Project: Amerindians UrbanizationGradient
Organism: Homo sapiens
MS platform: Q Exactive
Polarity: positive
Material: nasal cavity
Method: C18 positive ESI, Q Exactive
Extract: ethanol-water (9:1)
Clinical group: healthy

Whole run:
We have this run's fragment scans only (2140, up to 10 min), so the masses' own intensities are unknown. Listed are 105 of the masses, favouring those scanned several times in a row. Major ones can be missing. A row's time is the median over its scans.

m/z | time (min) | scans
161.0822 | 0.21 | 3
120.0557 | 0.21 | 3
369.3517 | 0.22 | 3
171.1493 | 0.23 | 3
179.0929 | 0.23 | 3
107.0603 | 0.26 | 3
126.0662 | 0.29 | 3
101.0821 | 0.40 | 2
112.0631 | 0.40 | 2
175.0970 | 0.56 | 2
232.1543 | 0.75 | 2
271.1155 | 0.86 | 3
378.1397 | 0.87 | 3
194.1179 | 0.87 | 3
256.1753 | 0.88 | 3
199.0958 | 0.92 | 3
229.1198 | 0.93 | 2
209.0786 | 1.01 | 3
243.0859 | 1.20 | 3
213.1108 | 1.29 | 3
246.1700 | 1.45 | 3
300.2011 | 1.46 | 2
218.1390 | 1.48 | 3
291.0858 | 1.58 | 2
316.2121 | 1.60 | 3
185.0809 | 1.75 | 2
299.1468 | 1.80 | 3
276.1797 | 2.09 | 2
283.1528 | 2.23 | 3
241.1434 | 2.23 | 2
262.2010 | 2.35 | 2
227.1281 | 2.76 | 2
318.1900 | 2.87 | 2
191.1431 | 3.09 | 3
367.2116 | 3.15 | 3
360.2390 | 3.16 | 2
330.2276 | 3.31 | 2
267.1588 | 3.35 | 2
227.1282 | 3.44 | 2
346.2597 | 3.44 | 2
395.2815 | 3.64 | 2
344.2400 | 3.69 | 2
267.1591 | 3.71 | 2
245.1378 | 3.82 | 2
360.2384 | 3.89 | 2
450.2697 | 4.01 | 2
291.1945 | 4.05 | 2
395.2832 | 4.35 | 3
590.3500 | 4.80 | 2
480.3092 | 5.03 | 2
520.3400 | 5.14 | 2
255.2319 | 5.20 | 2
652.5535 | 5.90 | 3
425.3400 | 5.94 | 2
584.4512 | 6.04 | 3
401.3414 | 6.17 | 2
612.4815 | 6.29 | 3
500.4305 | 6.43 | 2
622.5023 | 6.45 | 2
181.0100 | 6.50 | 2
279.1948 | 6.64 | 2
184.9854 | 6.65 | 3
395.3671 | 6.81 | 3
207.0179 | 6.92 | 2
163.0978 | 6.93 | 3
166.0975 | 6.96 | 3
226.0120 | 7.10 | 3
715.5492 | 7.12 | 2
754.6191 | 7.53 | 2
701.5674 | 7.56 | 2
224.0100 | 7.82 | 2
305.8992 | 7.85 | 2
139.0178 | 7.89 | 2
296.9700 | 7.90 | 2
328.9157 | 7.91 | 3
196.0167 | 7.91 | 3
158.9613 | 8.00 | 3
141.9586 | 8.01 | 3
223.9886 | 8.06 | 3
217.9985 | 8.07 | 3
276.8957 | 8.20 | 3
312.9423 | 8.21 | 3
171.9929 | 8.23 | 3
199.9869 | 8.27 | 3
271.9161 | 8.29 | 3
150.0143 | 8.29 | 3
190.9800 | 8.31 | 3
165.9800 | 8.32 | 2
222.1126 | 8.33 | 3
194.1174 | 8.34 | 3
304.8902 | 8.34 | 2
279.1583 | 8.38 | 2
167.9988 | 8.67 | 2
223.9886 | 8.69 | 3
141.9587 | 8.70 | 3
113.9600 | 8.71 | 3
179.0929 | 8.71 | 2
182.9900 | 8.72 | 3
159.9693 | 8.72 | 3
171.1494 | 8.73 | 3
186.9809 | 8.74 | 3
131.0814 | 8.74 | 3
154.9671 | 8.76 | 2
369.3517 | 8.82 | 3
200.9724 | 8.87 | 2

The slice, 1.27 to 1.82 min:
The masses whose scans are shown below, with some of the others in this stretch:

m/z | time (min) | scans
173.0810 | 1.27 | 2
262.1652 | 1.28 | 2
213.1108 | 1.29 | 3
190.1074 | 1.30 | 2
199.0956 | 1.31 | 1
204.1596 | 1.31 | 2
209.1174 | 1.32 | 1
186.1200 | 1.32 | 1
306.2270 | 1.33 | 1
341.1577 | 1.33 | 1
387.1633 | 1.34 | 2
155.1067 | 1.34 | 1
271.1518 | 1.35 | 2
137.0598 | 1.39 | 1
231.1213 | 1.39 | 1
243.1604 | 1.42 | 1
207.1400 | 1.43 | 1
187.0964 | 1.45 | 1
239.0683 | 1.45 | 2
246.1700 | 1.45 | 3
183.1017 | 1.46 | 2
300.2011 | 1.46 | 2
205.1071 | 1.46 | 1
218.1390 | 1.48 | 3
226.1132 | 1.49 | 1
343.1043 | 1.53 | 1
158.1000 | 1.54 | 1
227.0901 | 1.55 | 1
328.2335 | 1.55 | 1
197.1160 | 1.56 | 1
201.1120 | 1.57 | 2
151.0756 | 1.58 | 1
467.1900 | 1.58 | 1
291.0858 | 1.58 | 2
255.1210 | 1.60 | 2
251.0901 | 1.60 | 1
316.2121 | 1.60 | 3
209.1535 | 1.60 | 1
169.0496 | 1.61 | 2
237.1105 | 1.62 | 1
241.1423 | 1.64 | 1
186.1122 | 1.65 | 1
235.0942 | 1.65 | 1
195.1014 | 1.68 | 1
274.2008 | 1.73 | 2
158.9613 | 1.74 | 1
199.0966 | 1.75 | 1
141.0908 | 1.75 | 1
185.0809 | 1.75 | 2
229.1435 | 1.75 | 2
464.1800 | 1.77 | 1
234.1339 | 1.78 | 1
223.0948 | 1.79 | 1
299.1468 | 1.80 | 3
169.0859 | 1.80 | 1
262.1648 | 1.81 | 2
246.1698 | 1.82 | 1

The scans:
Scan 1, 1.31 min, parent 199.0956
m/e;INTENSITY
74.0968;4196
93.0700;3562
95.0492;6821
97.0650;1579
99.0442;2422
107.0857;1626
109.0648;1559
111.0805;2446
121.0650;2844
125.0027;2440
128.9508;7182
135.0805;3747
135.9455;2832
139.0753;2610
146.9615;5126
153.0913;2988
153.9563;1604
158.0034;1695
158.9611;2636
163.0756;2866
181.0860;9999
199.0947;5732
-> Losses from the precursor: H2O to 181.0860, 2 H2O to 163.0756, CH2O2 to 153.0913, CH2O2 + H2O to 135.0805. Low-mass fragments fit 135.0805 C9H11O+, 121.0650 C8H9O+, 111.0805 C7H11O+, 109.0648 C7H9O+, 107.0857 C8H11+, 99.0442 C5H7O2+, 97.0650 C6H9O+, 95.0492 C6H7O+, 93.0700 C7H9+. No formula scored well. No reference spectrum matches.

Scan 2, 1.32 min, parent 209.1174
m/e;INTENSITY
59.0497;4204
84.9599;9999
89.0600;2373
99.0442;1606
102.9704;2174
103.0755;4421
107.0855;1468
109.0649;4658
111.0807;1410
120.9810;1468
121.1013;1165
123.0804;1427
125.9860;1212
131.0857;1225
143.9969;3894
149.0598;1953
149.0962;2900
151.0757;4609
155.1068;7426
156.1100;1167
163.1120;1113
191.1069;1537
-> The ion is C12H17O3+.
Fragment ions:
191.1069 C12H15O2+
163.1120 C11H15O+
155.1068 C9H15O2+
151.0757 C9H11O2+
149.0962 C10H13O+
149.0598 C9H9O2+
131.0857 C10H11+
111.0807 C7H11O+
109.0649 C7H9O+
107.0855 C8H11+
103.0755 C5H11O2+
99.0442 C5H7O2+
59.0497 C3H7O+

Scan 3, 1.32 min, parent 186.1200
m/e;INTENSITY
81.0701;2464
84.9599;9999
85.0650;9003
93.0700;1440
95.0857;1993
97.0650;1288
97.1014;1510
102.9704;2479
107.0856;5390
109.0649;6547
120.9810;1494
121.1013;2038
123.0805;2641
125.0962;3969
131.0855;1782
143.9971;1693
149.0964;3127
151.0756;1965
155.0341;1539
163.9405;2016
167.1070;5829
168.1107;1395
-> No formula scored well. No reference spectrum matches.

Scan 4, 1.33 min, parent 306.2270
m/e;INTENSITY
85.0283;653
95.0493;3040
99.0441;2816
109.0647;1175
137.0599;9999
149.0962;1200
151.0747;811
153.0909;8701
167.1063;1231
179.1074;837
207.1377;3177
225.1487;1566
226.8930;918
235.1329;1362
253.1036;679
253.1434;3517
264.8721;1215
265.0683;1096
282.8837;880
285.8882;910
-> Likely formula C15H28O5 ([M+NH4]+, ion C15H32NO5+). A better scan would help confirm this.
Fragment ions:
225.1487 C13H21O3+
207.1377 C13H19O2+
167.1063 C10H15O2+
153.0909 C9H13O2+
151.0747 C9H11O2+
149.0962 C10H13O+
137.0599 C8H9O2+
109.0647 C7H9O+
99.0441 C5H7O2+
95.0493 C6H7O+
85.0283 C4H5O2+

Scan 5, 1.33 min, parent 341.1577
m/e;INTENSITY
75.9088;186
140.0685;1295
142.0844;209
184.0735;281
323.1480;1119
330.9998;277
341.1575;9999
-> Ion formula probably C15H26NaO7+. This ion alone may not settle the call.

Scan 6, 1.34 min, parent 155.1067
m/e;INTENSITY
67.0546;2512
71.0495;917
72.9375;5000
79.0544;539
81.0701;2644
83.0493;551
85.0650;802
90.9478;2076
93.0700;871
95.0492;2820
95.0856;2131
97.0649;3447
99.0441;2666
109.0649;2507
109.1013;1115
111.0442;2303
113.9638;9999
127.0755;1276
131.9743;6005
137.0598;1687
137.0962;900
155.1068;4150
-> Likely formula C9H14O2 ([M+H]+, ion C9H15O2+).

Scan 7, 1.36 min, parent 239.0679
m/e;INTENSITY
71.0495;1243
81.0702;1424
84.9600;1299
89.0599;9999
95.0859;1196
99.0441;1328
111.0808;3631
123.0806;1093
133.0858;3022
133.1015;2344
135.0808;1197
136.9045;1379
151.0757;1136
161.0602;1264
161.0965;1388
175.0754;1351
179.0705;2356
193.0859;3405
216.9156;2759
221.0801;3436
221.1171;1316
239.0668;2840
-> Likely formula C10H16O4 ([M+K]+, ion C10H16KO4+).
Fragment ions:
239.0668 C10H16KO4+ precursor
151.0757 C9H11O2+
135.0808 C9H11O+
111.0808 C7H11O+
99.0441 C5H7O2+
95.0859 C7H11+
89.0599 C4H9O2+
81.0702 C6H9+
71.0495 C4H7O+

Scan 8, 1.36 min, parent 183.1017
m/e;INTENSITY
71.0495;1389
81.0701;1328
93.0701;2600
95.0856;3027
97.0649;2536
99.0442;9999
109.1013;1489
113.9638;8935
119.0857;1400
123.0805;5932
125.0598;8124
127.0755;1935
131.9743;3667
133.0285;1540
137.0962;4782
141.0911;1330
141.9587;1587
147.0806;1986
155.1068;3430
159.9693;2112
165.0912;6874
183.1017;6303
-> Likely formula C10H14O3 ([M+H]+, ion C10H15O3+).
Fragment ions:
183.1017 C10H15O3+ precursor
165.0912 C10H13O2+
155.1068 C9H15O2+
147.0806 C10H11O+
141.0911 C8H13O2+
137.0962 C9H13O+
127.0755 C7H11O2+
125.0598 C7H9O2+
119.0857 C9H11+
109.1013 C8H13+
99.0442 C5H7O2+
97.0649 C6H9O+
95.0856 C7H11+
93.0701 C7H9+
81.0701 C6H9+
71.0495 C4H7O+

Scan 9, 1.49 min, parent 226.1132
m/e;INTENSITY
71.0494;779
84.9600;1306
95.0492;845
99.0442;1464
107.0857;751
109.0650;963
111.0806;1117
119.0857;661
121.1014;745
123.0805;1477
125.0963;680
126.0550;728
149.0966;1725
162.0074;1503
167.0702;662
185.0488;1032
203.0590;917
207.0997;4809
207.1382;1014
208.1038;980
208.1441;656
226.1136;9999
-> Ion formula probably C10H18NaO4+. What was isolated is the M+1 isotope of that ion.

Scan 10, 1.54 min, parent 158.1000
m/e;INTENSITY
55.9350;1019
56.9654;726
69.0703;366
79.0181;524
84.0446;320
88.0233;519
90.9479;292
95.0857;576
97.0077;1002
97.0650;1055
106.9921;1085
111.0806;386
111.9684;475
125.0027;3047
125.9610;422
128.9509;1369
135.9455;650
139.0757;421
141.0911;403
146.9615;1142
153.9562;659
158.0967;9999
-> Low-mass fragments fit 95.0857 C7H11+, 69.0703 C5H9+. No formula scored well. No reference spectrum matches.

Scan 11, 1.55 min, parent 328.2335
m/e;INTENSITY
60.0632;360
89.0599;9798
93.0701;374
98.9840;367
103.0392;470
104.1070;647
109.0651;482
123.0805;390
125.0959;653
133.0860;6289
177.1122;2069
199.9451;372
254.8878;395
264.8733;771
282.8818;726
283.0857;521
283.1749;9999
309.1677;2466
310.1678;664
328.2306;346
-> [M+NH4]+ of C14H30O7; best candidate, uncertain: CCOCCOCCOCCOCCOCCOCCO.
Structure candidates for C14H30O7 [M+NH4]+, most likely first:
CCOCCOCCOCCOCCOCCOCCO 0.60
something else 0.40
Fragment ions:
328.2306 C14H34NO7+ precursor
283.1749 C12H27O7+
177.1122 C8H17O4+
109.0651 C7H9O+
103.0392 C4H7O3+
89.0599 C4H9O2+

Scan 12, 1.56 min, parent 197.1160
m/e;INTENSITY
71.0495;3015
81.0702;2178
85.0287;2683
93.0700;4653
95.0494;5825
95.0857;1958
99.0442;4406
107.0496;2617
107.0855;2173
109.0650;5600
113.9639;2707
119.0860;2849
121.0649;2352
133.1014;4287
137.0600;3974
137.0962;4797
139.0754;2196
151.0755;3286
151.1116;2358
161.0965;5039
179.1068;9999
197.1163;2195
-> Losses from the precursor: H2O to 179.1068, CH2O2 to 151.1116, C2H6O to 151.0755, C2H4O2 to 137.0962. Low-mass fragments fit 137.0962 C9H13O+, 121.0649 C8H9O+, 119.0860 C9H11+, 109.0650 C7H9O+, 107.0855 C8H11+, 107.0496 C7H7O+, 99.0442 C5H7O2+, 95.0857 C7H11+, 95.0494 C6H7O+, 93.0700 C7H9+, 85.0287 C4H5O2+, 81.0702 C6H9+, 71.0495 C4H7O+. No formula scored well. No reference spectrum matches.

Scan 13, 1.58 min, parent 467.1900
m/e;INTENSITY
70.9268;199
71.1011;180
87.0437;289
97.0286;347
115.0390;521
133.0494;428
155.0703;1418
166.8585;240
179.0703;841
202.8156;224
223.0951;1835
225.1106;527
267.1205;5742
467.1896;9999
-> Ion formula probably C21H32NaO10+.
Fragment ions:
467.1896 C21H32NaO10+ precursor
267.1205 C12H20NaO5+
225.1106 C10H18NaO4+
223.0951 C10H16NaO4+
179.0703 C10H11O3+
155.0703 C8H11O3+
133.0494 C5H9O4+
115.0390 C5H7O3+
97.0286 C5H5O2+
87.0437 C4H7O2+

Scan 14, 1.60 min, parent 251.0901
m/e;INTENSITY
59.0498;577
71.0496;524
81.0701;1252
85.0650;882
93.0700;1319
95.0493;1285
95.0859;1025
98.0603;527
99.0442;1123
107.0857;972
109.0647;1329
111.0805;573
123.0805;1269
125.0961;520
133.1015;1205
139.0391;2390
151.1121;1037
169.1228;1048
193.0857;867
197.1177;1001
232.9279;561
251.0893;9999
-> Ion formula probably C11H16NaO5+. This ion alone may not settle the call.
Fragment ions:
251.0893 C11H16NaO5+ precursor
193.0857 C11H13O3+
139.0391 C7H7O3+
111.0805 C7H11O+
109.0647 C7H9O+
107.0857 C8H11+
99.0442 C5H7O2+
95.0859 C7H11+
95.0493 C6H7O+
93.0700 C7H9+
85.0650 C5H9O+
81.0701 C6H9+
71.0496 C4H7O+
59.0498 C3H7O+

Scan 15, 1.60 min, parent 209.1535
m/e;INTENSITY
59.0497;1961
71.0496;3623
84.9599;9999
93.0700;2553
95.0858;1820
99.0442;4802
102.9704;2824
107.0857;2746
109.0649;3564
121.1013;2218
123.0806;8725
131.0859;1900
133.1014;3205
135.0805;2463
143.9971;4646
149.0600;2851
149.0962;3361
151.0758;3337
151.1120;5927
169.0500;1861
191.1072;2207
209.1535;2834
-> Likely formula C13H20O2 ([M+H]+, ion C13H21O2+).
Structure candidates for C13H20O2 [M+H]+, most likely first:
CC(=O)C=CC12OC1(C)CCCC2(C)C 0.10
CC(=O)C=CC1C(C)=CC(O)CC1(C)C 0.06
something else 0.84
Fragment ions:
209.1535 C13H21O2+ precursor
151.1120 C10H15O+
151.0758 C9H11O2+
149.0962 C10H13O+
135.0805 C9H11O+
131.0859 C10H11+
109.0649 C7H9O+
107.0857 C8H11+
99.0442 C5H7O2+
95.0858 C7H11+
93.0700 C7H9+
71.0496 C4H7O+
59.0497 C3H7O+

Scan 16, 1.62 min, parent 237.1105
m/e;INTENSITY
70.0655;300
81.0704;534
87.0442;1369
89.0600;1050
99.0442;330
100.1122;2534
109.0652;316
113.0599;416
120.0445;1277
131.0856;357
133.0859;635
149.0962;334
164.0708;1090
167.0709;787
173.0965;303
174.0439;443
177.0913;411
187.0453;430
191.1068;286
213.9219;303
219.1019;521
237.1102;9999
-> Low-mass fragments fit 167.0709 C9H11O3+, 149.0962 C10H13O+, 131.0856 C10H11+, 113.0599 C6H9O2+, 109.0652 C7H9O+, 100.1122 C6H14N+, 99.0442 C5H7O2+, 89.0600 C4H9O2+, 87.0442 C4H7O2+, 81.0704 C6H9+, 70.0655 C4H8N+. Commonly read as 89.0600 (polyethylene glycol unit), though other structures fit. No formula scored well. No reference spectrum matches.

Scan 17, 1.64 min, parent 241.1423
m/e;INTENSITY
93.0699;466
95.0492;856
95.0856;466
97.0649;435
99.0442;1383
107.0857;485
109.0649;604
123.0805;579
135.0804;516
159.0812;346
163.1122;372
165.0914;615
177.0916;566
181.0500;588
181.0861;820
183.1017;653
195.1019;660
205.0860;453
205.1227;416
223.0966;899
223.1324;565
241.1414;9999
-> Losses from the precursor: H2O to 223.1324, C6H10O4 to 95.0856. Low-mass fragments fit 163.1122 C11H15O+, 135.0804 C9H11O+, 109.0649 C7H9O+, 107.0857 C8H11+, 99.0442 C5H7O2+, 97.0649 C6H9O+, 95.0856 C7H11+, 95.0492 C6H7O+, 93.0699 C7H9+. No formula scored well. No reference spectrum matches.

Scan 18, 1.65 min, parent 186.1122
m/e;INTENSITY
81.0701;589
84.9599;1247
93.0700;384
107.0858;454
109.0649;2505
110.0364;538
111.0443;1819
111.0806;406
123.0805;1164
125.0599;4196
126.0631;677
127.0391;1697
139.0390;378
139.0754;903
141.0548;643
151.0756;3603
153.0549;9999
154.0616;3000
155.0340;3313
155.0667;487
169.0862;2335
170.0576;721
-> Likely formula C9H12O3 ([M+NH4]+, ion C9H16NO3+).
Structure candidates for C9H12O3 [M+NH4]+, most likely first:
1,2,3-trimethoxybenzene, COc1cccc(OC)c1OC 0.06
1,2,4-Trimethoxybenzene, COc1ccc(OC)c(OC)c1 0.04
something else 0.90
Fragment ions:
169.0862 C9H13O3+
154.0616 C8H10O3+•
151.0756 C9H11O2+
141.0548 C7H9O3+
139.0754 C8H11O2+
127.0391 C6H7O3+
125.0599 C7H9O2+
111.0806 C7H11O+
111.0443 C6H7O2+
109.0649 C7H9O+
107.0858 C8H11+
81.0701 C6H9+

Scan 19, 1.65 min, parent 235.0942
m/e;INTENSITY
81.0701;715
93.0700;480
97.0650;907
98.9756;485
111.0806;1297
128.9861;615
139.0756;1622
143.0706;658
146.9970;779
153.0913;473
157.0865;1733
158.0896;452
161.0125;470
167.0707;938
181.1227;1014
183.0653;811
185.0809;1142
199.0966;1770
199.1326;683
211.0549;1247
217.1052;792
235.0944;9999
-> Ion formula probably C11H16NaO4+.
Fragment ions:
235.0944 C11H16NaO4+ precursor
199.0966 C10H15O4+
185.0809 C9H13O4+
183.0653 C9H11O4+
167.0707 C9H11O3+
157.0865 C8H13O3+
153.0913 C9H13O2+
143.0706 C7H11O3+
139.0756 C8H11O2+
111.0806 C7H11O+
97.0650 C6H9O+
93.0700 C7H9+
81.0701 C6H9+

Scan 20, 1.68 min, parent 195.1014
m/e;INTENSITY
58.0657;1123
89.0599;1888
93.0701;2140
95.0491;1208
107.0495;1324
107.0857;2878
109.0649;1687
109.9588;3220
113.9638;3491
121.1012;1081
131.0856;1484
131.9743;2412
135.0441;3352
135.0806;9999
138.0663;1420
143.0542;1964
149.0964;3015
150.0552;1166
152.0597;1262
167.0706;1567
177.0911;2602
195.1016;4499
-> Likely formula C11H14O3 ([M+H]+, ion C11H15O3+).
Fragment ions:
195.1016 C11H15O3+ precursor
177.0911 C11H13O2+
167.0706 C9H11O3+
149.0964 C10H13O+
135.0806 C9H11O+
135.0441 C8H7O2+
131.0856 C10H11+
109.0649 C7H9O+
107.0857 C8H11+
107.0495 C7H7O+
95.0491 C6H7O+
93.0701 C7H9+

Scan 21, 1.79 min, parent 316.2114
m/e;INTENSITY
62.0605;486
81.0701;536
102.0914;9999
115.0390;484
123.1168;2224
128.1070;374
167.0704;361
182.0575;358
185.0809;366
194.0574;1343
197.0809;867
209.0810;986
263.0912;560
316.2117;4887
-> Likely formula C16H29NO5 ([M+H]+, ion C16H30NO5+). A better scan would help confirm this.
Structure candidates for C16H29NO5 [M+H]+, most likely first:
COC(=O)CCC(=O)OCCN1C(C)(C)CC(O)CC1(C)C 0.40
C=C(CC(=O)OC)OOCCN1C(C)(C)CC(O)CC1(C)C 0.04
something else 0.56
Fragment ions:
316.2117 C16H30NO5+ precursor
123.1168 C9H15+
115.0390 C5H7O3+
102.0914 C5H12NO+
81.0701 C6H9+
62.0605 C2H8NO+

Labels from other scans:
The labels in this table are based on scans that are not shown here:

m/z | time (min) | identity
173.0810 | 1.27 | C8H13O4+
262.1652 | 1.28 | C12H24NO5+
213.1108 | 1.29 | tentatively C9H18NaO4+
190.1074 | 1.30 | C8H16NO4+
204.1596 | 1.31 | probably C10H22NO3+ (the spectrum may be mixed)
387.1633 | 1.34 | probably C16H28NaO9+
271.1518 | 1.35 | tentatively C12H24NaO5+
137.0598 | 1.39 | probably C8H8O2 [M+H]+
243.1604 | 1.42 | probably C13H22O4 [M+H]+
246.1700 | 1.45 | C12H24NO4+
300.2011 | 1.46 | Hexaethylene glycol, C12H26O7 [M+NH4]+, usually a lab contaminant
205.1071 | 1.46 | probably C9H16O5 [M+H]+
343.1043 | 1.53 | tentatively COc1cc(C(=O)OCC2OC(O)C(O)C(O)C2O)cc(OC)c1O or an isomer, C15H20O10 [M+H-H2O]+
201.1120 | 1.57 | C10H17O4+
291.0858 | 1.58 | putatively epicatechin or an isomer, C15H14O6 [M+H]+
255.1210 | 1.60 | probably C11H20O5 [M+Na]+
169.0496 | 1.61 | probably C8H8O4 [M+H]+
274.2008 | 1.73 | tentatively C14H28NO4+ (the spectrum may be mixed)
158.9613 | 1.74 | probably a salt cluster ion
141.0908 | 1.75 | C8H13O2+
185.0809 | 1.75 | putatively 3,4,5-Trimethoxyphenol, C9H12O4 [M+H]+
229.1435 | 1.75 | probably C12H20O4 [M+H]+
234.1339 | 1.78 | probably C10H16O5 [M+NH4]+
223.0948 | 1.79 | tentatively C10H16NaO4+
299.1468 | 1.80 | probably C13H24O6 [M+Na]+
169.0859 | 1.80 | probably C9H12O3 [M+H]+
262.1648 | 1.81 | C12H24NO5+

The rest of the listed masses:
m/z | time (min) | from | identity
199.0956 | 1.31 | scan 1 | unknown
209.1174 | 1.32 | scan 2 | C12H17O3+
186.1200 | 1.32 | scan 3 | unknown
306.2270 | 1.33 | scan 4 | probably C15H28O5 [M+NH4]+
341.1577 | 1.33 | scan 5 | tentatively C15H26NaO7+
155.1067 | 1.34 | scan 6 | probably C9H14O2 [M+H]+
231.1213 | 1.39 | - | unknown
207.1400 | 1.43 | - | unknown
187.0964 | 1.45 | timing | probably [M+H-H2O]+ of the molecule that gives 205.1071 (C9H16O5)
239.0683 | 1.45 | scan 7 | probably C10H16O4 [M+K]+
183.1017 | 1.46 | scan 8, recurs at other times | probably C10H14O3 [M+H]+ (perhaps background, or a peak's tail)
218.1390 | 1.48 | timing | probably [M+NH4]+ of the molecule that gives 239.0683 (C10H16O4)
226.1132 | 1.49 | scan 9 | perhaps an isotope peak of C10H18NaO4+
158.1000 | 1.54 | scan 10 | unknown
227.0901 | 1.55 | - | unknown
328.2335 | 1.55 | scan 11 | tentatively CCOCCOCCOCCOCCOCCOCCO, C14H30O7 [M+NH4]+, usually a lab contaminant
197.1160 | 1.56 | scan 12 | unknown
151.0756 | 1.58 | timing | probably [M+H-H2O]+ of the molecule that gives 186.1122 (C9H12O3)
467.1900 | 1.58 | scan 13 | tentatively C21H32NaO10+
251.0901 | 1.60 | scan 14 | tentatively C11H16NaO5+
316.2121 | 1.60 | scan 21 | probably C16H29NO5 [M+H]+
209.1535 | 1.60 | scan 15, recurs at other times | probably C13H20O2 [M+H]+ (perhaps background, or a peak's tail)
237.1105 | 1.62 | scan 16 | unknown
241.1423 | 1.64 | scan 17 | unknown
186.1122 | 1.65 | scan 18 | probably C9H12O3 [M+NH4]+
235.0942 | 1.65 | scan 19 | tentatively C11H16NaO4+
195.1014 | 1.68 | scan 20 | probably C11H14O3 [M+H]+
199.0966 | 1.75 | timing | probably [M+H-H2O]+ of the molecule that gives 234.1339 (C10H16O5)
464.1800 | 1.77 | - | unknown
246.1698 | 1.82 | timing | probably [M+NH4]+ of the molecule that gives 229.1435 (C12H20O4)

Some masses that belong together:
- At 1.45 min, 2 masses probably come from one molecule, C10H16O4: 239.0683 [M+K]+ and 218.1390 [M+NH4]+.
- At 1.46 min, 2 masses probably come from one molecule, C9H16O5: 205.1071 [M+H]+ and 187.0964 [M+H-H2O]+.
- At 1.65 min, 2 masses probably come from one molecule, C9H12O3: 186.1122 [M+NH4]+ and 151.0756 [M+H-H2O]+.
- At 1.75 min, 2 masses probably come from one molecule, C12H20O4: 229.1435 [M+H]+ and 246.1698 [M+NH4]+.
- At 1.78 min, 2 masses probably come from one molecule, C10H16O5: 234.1339 [M+NH4]+ and 199.0966 [M+H-H2O]+.